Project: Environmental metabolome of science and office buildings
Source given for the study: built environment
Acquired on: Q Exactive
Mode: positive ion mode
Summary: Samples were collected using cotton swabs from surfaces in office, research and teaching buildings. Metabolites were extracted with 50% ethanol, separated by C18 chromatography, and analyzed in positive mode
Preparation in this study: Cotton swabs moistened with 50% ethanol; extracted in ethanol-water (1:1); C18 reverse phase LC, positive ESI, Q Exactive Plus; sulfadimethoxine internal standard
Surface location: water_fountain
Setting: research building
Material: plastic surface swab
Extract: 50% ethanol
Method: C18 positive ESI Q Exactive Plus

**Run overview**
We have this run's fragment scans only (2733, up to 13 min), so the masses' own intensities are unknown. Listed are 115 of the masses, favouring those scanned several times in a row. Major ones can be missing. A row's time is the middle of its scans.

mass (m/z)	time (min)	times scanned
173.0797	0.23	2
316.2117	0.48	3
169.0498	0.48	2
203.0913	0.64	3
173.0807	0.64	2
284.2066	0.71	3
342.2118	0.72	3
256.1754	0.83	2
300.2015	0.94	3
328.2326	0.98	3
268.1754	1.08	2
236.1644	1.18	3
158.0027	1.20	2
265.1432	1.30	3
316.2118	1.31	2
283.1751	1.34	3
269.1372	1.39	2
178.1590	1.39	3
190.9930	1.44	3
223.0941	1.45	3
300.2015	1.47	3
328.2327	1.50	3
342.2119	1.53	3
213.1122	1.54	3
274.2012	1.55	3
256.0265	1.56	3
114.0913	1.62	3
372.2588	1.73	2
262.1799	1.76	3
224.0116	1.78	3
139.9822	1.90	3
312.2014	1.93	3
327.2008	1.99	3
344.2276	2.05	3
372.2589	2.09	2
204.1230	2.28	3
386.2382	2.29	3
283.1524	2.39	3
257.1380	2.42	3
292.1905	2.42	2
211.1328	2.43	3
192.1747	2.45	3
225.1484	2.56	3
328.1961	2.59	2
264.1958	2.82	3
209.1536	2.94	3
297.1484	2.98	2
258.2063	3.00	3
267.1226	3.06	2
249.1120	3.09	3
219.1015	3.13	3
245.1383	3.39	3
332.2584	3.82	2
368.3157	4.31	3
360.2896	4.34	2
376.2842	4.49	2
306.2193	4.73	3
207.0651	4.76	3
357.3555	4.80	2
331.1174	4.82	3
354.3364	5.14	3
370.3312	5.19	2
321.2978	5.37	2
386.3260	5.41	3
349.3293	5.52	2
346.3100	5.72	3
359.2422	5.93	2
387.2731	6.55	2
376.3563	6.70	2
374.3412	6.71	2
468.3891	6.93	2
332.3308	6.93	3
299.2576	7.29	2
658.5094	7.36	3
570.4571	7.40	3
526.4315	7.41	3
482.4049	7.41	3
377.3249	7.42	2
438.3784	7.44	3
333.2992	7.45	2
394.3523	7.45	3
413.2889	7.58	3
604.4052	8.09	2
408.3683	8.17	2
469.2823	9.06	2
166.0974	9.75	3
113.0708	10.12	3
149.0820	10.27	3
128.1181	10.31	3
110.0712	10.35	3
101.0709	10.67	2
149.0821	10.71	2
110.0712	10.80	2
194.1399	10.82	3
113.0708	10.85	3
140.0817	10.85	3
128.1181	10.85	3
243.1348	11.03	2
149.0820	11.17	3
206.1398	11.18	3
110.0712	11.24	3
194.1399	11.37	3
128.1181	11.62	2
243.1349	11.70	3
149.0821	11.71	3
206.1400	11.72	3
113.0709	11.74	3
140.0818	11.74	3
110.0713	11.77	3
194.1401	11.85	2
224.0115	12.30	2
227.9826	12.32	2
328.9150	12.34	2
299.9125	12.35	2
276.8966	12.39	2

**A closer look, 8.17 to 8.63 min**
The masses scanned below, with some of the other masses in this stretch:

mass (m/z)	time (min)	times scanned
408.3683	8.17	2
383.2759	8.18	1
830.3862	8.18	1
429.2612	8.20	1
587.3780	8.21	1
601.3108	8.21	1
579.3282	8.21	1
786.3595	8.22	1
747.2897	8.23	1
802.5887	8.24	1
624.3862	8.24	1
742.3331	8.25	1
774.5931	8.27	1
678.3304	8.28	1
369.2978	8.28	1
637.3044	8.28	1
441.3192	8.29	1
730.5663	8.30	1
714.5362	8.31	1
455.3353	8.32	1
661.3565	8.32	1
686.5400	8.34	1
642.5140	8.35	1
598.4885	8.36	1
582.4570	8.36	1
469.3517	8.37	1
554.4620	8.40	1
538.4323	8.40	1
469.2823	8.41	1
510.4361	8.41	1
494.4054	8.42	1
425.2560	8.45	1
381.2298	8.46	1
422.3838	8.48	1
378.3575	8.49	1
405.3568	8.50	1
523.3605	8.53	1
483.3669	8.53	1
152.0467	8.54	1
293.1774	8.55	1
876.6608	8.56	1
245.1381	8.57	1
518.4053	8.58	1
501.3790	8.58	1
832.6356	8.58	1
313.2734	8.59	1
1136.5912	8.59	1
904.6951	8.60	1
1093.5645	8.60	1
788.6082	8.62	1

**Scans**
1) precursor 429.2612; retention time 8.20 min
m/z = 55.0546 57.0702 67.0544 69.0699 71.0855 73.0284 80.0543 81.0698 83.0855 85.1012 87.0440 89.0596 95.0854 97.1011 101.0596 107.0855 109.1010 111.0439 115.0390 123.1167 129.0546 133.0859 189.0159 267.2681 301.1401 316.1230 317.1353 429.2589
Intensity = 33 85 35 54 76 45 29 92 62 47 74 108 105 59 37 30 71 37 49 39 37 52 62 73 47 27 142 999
Ion formula probably C24H38NaO5+. Confidence 0.63.
Assigned peaks: 55.0546 C4H7+ | 57.0702 C4H9+ | 67.0544 C5H7+ | 69.0699 C5H9+ | 71.0855 C5H11+ | 73.0284 C3H5O2+ | 81.0698 C6H9+ | 83.0855 C6H11+ | 85.1012 C6H13+ | 87.0440 C4H7O2+ | 95.0854 C7H11+ | 97.1011 C7H13+ | 101.0596 C5H9O2+ | 107.0855 C8H11+ | 109.1010 C8H13+ | 111.0439 C6H7O2+ | 115.0390 C5H7O3+ | 123.1167 C9H15+ | 129.0546 C6H9O3+ | 189.0159 C8H6NaO4+ | 267.2681 C18H35O+ | 301.1401 C16H22NaO4+ | 317.1353 C16H22NaO5+ | 429.2589 C24H38NaO5+ precursor

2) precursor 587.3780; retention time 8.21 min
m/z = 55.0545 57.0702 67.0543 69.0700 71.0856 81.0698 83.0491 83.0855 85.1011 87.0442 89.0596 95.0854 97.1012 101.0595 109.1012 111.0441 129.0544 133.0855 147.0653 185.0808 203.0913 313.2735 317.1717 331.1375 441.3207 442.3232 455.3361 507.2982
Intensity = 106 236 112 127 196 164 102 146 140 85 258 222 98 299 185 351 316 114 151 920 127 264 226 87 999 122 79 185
Ion formula probably C31H55O10+.
Assigned peaks: 55.0545 C4H7+ | 57.0702 C4H9+ | 67.0543 C5H7+ | 69.0700 C5H9+ | 71.0856 C5H11+ | 81.0698 C6H9+ | 83.0491 C5H7O+ | 83.0855 C6H11+ | 85.1011 C6H13+ | 87.0442 C4H7O2+ | 89.0596 C4H9O2+ | 95.0854 C7H11+ | 97.1012 C7H13+ | 101.0595 C5H9O2+ | 109.1012 C8H13+ | 111.0441 C6H7O2+ | 129.0544 C6H9O3+ | 133.0855 C6H13O3+ | 147.0653 C6H11O4+ | 185.0808 C9H13O4+ | 203.0913 C9H15O5+ | 313.2735 C19H37O3+ | 331.1375 C15H23O8+ | 441.3207 C25H45O6+ | 455.3361 C26H47O6+

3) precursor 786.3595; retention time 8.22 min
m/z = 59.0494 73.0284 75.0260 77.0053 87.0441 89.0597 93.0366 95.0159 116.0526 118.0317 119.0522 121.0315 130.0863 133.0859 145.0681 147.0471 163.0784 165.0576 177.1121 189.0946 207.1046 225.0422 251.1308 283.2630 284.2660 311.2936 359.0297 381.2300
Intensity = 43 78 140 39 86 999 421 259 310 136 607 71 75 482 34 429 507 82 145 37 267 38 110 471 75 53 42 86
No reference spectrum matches. Formula: undetermined. Low-mass fragments fit 133.0859 C6H13O3+, 130.0863 C6H12NO2+, 89.0597 C4H9O2+, 87.0441 C4H7O2+, 73.0284 C3H5O2+. Commonly read as 133.0859 (polyethylene glycol unit), 89.0597 (polyethylene glycol unit), though other structures fit.

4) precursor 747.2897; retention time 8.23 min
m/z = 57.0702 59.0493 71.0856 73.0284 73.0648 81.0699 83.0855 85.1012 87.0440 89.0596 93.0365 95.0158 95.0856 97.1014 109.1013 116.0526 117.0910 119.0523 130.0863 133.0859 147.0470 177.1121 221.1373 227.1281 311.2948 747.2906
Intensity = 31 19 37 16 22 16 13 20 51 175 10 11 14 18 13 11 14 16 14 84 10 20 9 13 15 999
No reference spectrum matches. Tentative formulas, best first: C35H47N4O12S+ 0.14. Low-mass fragments fit 133.0859 C6H13O3+, 130.0863 C6H12NO2+, 117.0910 C6H13O2+, 109.1013 C8H13+, 97.1014 C7H13+, 95.0856 C7H11+, 89.0596 C4H9O2+, 87.0440 C4H7O2+, 85.1012 C6H13+, 83.0855 C6H11+, 81.0699 C6H9+, 73.0648 C4H9O+, 73.0284 C3H5O2+, 71.0856 C5H11+, 59.0493 C3H7O+, 57.0702 C4H9+. Commonly read as 133.0859 (polyethylene glycol unit), 89.0596 (polyethylene glycol unit), though other structures fit.

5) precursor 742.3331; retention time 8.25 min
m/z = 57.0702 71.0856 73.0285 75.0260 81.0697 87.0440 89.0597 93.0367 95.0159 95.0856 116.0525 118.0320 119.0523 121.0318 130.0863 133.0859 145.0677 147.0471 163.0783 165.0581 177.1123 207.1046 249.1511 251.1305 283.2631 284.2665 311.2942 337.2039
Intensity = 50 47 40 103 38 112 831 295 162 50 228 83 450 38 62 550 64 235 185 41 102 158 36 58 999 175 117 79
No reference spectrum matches. Formula: undetermined. Low-mass fragments fit 133.0859 C6H13O3+, 130.0863 C6H12NO2+, 89.0597 C4H9O2+, 87.0440 C4H7O2+, 57.0702 C4H9+. Commonly read as 133.0859 (polyethylene glycol unit), 89.0597 (polyethylene glycol unit), though other structures fit.

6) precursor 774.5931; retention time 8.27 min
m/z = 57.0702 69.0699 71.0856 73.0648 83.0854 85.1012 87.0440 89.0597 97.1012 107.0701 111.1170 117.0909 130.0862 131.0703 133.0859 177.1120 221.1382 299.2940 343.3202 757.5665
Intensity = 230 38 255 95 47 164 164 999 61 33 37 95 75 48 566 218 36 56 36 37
Likely formula C39H80O13 ([M+NH4]+, ion C39H84NO13+). Confidence 0.96. Class: Organooxygen compounds.
Possible structures for C39H80O13 [M+NH4]+ (probability): CCCCCCCCCCCCCCCOCCOCCOCCOCCOCCOCCOCCOCCOCCOCCOCCOCCO, p=49% | other, p=51%
Assigned peaks: 57.0702 C4H9+ | 71.0856 C5H11+ | 73.0648 C4H9O+ | 83.0854 C6H11+ | 85.1012 C6H13+ | 87.0440 C4H7O2+ | 89.0597 C4H9O2+ | 97.1012 C7H13+ | 117.0909 C6H13O2+ | 131.0703 C6H11O3+ | 133.0859 C6H13O3+ | 177.1120 C8H17O4+ | 299.2940 C19H39O2+

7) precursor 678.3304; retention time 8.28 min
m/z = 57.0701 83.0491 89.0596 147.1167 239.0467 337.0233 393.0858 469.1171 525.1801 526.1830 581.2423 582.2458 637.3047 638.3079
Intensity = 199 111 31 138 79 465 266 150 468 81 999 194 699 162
Ion formula probably C35H54NO8P2+. This ion alone may not settle the call. Confidence 0.65.
Assigned peaks: 57.0701 C4H9+ | 83.0491 C5H7O+ | 147.1167 C11H15+ | 239.0467 C11H12O4P+ | 337.0233 C11H15O8P2+ | 393.0858 C15H23O8P2+ | 469.1171 C21H27O8P2+ | 525.1801 C25H35O8P2+ | 581.2423 C29H43O8P2+ (loss of C6H11N) | 637.3047 C33H51O8P2+ (loss of C2H3N)

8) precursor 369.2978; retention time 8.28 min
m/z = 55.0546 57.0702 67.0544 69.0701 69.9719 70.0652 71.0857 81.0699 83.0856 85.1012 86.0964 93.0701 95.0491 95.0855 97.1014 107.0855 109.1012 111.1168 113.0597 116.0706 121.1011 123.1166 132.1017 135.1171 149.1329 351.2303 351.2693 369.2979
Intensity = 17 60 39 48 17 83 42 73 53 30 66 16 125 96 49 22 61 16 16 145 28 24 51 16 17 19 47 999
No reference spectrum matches. Formula: undetermined. Low-mass fragments fit 149.1329 C11H17+, 135.1171 C10H15+, 132.1017 C6H14NO2+, 123.1166 C9H15+, 121.1011 C9H13+, 116.0706 C5H10NO2+, 113.0597 C6H9O2+, 111.1168 C8H15+, 109.1012 C8H13+, 107.0855 C8H11+, 97.1014 C7H13+, 95.0855 C7H11+, 95.0491 C6H7O+, 93.0701 C7H9+, 86.0964 C5H12N+, 85.1012 C6H13+, 83.0856 C6H11+, 81.0699 C6H9+, 71.0857 C5H11+, 70.0652 C4H8N+, 69.0701 C5H9+, 67.0544 C5H7+, 57.0702 C4H9+, 55.0546 C4H7+. Commonly read as 86.0964 (leucine or isoleucine immonium), 70.0652 (proline immonium), though other structures fit.

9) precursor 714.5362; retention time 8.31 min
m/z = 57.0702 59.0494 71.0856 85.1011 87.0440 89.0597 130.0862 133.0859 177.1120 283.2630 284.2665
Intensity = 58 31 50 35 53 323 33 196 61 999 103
[M+NH4]+ of C36H72O12; a weak lead is CCCCCCCCCCCCCCCC(=O)OCCOCCOCCOCCOCCOCCOCCOCCOCCOCCO or something close to it. Confidence 0.53. Class: Fatty Acyls. A better scan would help confirm this.
Assigned peaks: 57.0702 C4H9+ | 71.0856 C5H11+ | 87.0440 C4H7O2+ | 89.0597 C4H9O2+ | 133.0859 C6H13O3+ | 177.1120 C8H17O4+ | 283.2630 C18H35O2+

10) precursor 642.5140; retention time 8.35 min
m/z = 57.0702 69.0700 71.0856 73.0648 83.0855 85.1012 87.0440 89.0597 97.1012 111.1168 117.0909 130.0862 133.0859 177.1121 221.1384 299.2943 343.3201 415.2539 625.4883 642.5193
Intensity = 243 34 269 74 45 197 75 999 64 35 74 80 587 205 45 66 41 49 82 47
The ion is C33H72NO10+. Confidence 0.99. Class: Organooxygen compounds.
Assigned peaks: 57.0702 C4H9+ | 71.0856 C5H11+ | 73.0648 C4H9O+ | 83.0855 C6H11+ | 85.1012 C6H13+ | 87.0440 C4H7O2+ | 89.0597 C4H9O2+ | 97.1012 C7H13+ | 117.0909 C6H13O2+ | 133.0859 C6H13O3+ | 177.1121 C8H17O4+ | 221.1384 C10H21O5+ | 299.2943 C19H39O2+ | 343.3201 C21H43O3+ | 415.2539 C18H39O10+ | 625.4883 C33H69O10+ (loss of NH3) | 642.5193 C33H72NO10+ precursor

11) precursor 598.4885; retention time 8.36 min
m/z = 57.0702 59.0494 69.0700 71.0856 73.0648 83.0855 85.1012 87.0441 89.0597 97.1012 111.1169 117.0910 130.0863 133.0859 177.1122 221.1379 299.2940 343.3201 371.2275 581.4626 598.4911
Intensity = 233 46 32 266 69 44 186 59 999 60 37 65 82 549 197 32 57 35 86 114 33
The ion is C31H68NO9+. Confidence 1.00. Class: Organooxygen compounds.
Assigned peaks: 57.0702 C4H9+ | 59.0494 C3H7O+ | 71.0856 C5H11+ | 73.0648 C4H9O+ | 83.0855 C6H11+ | 85.1012 C6H13+ | 87.0441 C4H7O2+ | 97.1012 C7H13+ | 117.0910 C6H13O2+ | 299.2940 C19H39O2+ | 371.2275 C16H35O9+ | 581.4626 C31H65O9+ (loss of NH3) | 598.4911 C31H68NO9+ precursor

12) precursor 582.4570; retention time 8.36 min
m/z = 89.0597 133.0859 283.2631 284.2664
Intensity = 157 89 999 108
[M+NH4]+ of C30H60O9; probably CCCCCCCCCCCCCCCC(=O)OCCOCCOCCOCCOCCOCCOCCO or a near isomer. Confidence 0.74. Class: Fatty Acyls.
Assigned peaks: 89.0597 C4H9O2+ | 133.0859 C6H13O3+ | 283.2631 C18H35O2+

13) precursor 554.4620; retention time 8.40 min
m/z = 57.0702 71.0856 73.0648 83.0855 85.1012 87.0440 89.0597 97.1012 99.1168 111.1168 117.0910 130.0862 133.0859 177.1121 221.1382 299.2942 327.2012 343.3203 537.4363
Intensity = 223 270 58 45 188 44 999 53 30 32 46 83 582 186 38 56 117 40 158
The ion is C29H64NO8+. Confidence 1.00. Class: Organooxygen compounds.
Assigned peaks: 57.0702 C4H9+ | 71.0856 C5H11+ | 73.0648 C4H9O+ | 83.0855 C6H11+ | 85.1012 C6H13+ | 87.0440 C4H7O2+ | 97.1012 C7H13+ | 117.0910 C6H13O2+ | 299.2942 C19H39O2+ | 327.2012 C14H31O8+ | 537.4363 C29H61O8+ (loss of NH3)

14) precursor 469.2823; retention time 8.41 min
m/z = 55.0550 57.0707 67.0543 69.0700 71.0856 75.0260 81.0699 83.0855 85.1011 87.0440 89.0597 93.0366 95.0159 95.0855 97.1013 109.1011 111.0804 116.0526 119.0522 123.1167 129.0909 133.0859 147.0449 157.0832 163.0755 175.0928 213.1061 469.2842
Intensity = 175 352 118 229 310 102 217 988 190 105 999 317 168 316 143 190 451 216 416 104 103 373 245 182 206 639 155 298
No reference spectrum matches. Formula: undetermined. Low-mass fragments fit 133.0859 C6H13O3+, 129.0909 C7H13O2+, 123.1167 C9H15+, 111.0804 C7H11O+, 109.1011 C8H13+, 97.1013 C7H13+, 95.0855 C7H11+, 89.0597 C4H9O2+, 87.0440 C4H7O2+, 85.1011 C6H13+, 83.0855 C6H11+, 81.0699 C6H9+, 71.0856 C5H11+, 69.0700 C5H9+, 67.0543 C5H7+. Commonly read as 133.0859 (polyethylene glycol unit), 89.0597 (polyethylene glycol unit), though other structures fit.

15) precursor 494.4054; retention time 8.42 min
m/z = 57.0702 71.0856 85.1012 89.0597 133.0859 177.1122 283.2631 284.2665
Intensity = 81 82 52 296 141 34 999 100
Ion formula probably C26H56NO7+. Much of the strong signal is not assigned to this ion.

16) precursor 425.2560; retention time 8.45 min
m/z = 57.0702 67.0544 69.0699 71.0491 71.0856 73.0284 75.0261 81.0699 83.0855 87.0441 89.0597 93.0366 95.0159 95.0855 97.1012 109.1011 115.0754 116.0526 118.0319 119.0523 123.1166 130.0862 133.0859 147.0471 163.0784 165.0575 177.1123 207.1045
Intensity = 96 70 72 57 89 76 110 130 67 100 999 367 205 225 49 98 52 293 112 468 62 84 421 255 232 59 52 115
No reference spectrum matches. Tentative formulas, best first: C20H41O7S+ 0.15. Low-mass fragments fit 133.0859 C6H13O3+, 130.0862 C6H12NO2+, 123.1166 C9H15+, 115.0754 C6H11O2+, 109.1011 C8H13+, 95.0855 C7H11+, 89.0597 C4H9O2+, 87.0441 C4H7O2+, 83.0855 C6H11+, 81.0699 C6H9+, 73.0284 C3H5O2+, 71.0856 C5H11+, 71.0491 C4H7O+, 69.0699 C5H9+, 67.0544 C5H7+, 57.0702 C4H9+. Commonly read as 133.0859 (polyethylene glycol unit), 89.0597 (polyethylene glycol unit), though other structures fit.

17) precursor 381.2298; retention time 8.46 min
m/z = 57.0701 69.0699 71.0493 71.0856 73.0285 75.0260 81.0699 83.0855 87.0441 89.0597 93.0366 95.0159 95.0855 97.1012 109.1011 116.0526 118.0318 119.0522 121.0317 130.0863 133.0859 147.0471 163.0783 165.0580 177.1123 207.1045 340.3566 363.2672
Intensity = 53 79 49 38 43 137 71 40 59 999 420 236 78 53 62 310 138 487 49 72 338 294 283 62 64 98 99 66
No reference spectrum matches. Tentative formulas, best first: C18H37O6S+ 0.12. Low-mass fragments fit 133.0859 C6H13O3+, 130.0863 C6H12NO2+, 109.1011 C8H13+, 97.1012 C7H13+, 95.0855 C7H11+, 89.0597 C4H9O2+, 87.0441 C4H7O2+, 81.0699 C6H9+, 69.0699 C5H9+, 57.0701 C4H9+. Commonly read as 133.0859 (polyethylene glycol unit), 89.0597 (polyethylene glycol unit), though other structures fit.

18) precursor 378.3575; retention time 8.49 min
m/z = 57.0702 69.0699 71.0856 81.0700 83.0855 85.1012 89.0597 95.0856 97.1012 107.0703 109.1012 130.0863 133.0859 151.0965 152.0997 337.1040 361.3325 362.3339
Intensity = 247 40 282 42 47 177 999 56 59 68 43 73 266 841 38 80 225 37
[M+NH4]+ of C21H44O4; a weak lead is 2-[2-(2-pentadecoxyethoxy)ethoxy]ethanol, CCCCCCCCCCCCCCCOCCOCCOCCO or something close to it. Confidence 0.63. Class: Organooxygen compounds.
Assigned peaks: 57.0702 C4H9+ | 71.0856 C5H11+ | 81.0700 C6H9+ | 83.0855 C6H11+ | 85.1012 C6H13+ | 95.0856 C7H11+ | 97.1012 C7H13+ | 107.0703 C4H11O3+ | 109.1012 C8H13+ | 151.0965 C6H15O4+

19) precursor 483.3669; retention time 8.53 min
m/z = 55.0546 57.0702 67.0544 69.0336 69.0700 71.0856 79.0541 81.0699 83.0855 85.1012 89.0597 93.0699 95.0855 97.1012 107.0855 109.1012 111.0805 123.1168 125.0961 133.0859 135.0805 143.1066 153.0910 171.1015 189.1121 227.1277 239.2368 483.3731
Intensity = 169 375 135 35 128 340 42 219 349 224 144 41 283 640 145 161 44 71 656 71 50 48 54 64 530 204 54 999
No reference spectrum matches. Tentative formulas, best first: C28H51O6+ 0.87. Top candidate: [M+H]+ of C28H50O6. Under C28H51O6+: assigned product ions: 239.2368 C16H31O+, 227.1277 C12H19O4+, 189.1121 C9H17O4+, 171.1015 C9H15O3+, 153.0910 C9H13O2+, 143.1066 C8H15O2+, 135.0805 C9H11O+, 125.0961 C8H13O+, 123.1168 C9H15+, 111.0805 C7H11O+, 109.1012 C8H13+, 107.0855 C8H11+, 97.1012 C7H13+, 95.0855 C7H11+, 93.0699 C7H9+, 85.1012 C6H13+, 83.0855 C6H11+, 81.0699 C6H9+, 79.0541 C6H7+, 71.0856 C5H11+, 69.0700 C5H9+, 69.0336 C4H5O+, 67.0544 C5H7+, 57.0702 C4H9+, 55.0546 C4H7+.

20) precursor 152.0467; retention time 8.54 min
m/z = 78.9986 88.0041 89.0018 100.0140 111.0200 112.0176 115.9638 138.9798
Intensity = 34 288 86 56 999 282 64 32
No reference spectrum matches. Tentative formulas, best first: C4H11NO3P+ 0.09.

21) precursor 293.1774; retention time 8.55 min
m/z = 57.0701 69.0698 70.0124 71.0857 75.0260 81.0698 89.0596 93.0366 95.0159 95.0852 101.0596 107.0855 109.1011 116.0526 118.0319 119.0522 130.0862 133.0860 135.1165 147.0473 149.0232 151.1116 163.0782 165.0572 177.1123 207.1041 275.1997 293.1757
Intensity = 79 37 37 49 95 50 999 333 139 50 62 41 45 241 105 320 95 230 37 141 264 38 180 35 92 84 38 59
Ion formula probably C17H25O4+. Confidence 0.78.
Assigned peaks: 57.0701 C4H9+ | 71.0857 C5H11+ | 81.0698 C6H9+ | 95.0852 C7H11+ | 101.0596 C5H9O2+ | 107.0855 C8H11+ | 109.1011 C8H13+ | 149.0232 C8H5O3+ | 293.1757 C17H25O4+ precursor

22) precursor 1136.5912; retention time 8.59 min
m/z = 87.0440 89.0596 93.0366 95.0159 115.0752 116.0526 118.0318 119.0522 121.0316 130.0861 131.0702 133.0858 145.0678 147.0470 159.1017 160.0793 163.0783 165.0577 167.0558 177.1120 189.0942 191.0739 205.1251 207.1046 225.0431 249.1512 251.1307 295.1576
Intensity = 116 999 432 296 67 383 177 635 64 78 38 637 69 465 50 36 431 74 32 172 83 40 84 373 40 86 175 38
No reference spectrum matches. Formula: undetermined. Low-mass fragments fit 133.0858 C6H13O3+, 130.0861 C6H12NO2+, 115.0752 C6H11O2+, 89.0596 C4H9O2+, 87.0440 C4H7O2+. Commonly read as 133.0858 (polyethylene glycol unit), 89.0596 (polyethylene glycol unit), though other structures fit.

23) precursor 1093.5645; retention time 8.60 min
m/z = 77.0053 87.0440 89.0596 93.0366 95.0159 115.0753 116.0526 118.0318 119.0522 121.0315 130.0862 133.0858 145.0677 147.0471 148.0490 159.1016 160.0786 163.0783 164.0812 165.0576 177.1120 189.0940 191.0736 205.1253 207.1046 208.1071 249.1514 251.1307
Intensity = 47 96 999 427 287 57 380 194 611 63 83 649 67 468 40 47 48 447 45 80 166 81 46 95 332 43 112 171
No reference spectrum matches. Formula: undetermined. Low-mass fragments fit 133.0858 C6H13O3+, 130.0862 C6H12NO2+, 115.0753 C6H11O2+, 89.0596 C4H9O2+, 87.0440 C4H7O2+. Commonly read as 133.0858 (polyethylene glycol unit), 89.0596 (polyethylene glycol unit), though other structures fit.

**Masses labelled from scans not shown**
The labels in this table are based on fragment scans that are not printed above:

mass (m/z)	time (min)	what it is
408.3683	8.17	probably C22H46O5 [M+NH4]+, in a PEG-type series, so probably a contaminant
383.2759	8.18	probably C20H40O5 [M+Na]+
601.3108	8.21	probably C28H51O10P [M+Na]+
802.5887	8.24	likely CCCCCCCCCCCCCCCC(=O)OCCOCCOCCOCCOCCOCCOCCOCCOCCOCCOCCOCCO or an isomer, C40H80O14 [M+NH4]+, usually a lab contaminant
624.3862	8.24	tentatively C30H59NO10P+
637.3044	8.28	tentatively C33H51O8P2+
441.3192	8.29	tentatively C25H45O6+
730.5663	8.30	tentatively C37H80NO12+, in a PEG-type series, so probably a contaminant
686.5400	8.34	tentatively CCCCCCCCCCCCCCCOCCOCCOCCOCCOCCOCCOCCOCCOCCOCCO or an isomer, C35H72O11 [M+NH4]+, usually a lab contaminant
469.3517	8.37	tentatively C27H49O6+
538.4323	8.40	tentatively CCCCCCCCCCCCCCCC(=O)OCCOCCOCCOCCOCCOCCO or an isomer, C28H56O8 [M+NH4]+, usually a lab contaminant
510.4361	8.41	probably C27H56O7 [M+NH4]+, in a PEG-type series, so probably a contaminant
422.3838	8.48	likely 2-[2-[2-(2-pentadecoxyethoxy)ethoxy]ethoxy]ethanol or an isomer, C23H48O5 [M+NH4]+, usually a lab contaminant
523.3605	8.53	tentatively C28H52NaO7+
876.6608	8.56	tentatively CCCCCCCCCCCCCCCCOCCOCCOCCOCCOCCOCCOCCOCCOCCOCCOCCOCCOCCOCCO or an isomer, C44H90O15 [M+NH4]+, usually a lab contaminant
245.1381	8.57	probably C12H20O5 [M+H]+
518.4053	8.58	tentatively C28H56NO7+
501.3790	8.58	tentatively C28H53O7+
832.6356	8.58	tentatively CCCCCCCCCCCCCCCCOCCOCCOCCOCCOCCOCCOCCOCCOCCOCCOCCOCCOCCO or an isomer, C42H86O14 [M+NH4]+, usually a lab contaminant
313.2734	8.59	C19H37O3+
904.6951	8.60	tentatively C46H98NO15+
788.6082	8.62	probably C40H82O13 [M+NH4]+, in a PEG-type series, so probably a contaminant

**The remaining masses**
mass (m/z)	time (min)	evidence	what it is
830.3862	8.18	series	probably an ethoxylated polymer, in a series 44.026 Da apart in neutral mass
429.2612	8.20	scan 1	tentatively C24H38NaO5+
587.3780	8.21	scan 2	tentatively C31H55O10+
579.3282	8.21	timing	probably [M+H]+ of the molecule that gives 601.3108 (C28H51O10P)
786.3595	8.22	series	probably an ethoxylated polymer, in a series 44.026 Da apart in neutral mass
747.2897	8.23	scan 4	unlabelled
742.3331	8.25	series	probably an ethoxylated polymer, in a series 44.026 Da apart in neutral mass
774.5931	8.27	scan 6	probably C39H80O13 [M+NH4]+, in a PEG-type series, so probably a contaminant
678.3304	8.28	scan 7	tentatively C35H54NO8P2+
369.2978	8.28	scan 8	unlabelled
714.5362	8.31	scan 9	tentatively CCCCCCCCCCCCCCCC(=O)OCCOCCOCCOCCOCCOCCOCCOCCOCCOCCO or an isomer, C36H72O12 [M+NH4]+, usually a lab contaminant
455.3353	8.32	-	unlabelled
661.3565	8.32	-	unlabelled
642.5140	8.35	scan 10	C33H72NO10+, in a PEG-type series, so probably a contaminant
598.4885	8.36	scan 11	C31H68NO9+, in a PEG-type series, so probably a contaminant
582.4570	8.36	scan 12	likely CCCCCCCCCCCCCCCC(=O)OCCOCCOCCOCCOCCOCCOCCO or an isomer, C30H60O9 [M+NH4]+, usually a lab contaminant
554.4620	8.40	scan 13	C29H64NO8+, in a PEG-type series, so probably a contaminant
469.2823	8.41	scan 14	unlabelled
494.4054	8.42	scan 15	tentatively C26H56NO7+ (the spectrum may be mixed)
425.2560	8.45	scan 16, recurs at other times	unlabelled (perhaps background, or a peak's tail)
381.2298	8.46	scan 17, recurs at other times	unlabelled (perhaps background, or a peak's tail)
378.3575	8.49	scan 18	tentatively 2-[2-(2-pentadecoxyethoxy)ethoxy]ethanol or an isomer, C21H44O4 [M+NH4]+, usually a lab contaminant
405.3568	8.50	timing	probably [M+H]+ of the molecule that gives 422.3838 (C23H48O5), usually a lab contaminant
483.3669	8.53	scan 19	unlabelled
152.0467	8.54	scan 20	unlabelled
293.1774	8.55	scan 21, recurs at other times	tentatively C17H25O4+ (perhaps background, or a peak's tail)
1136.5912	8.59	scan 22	unlabelled
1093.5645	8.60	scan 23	unlabelled

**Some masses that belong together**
- At 8.21 min, 2 masses probably come from one molecule, C28H51O10P: 601.3108 [M+Na]+ and 579.3282 [M+H]+.
- At 8.48 min, 2 masses probably come from one molecule, likely 2-[2-[2-(2-pentadecoxyethoxy)ethoxy]ethoxy]ethanol or an isomer (C23H48O5), usually a lab contaminant: 422.3838 [M+NH4]+ and 405.3568 [M+H]+.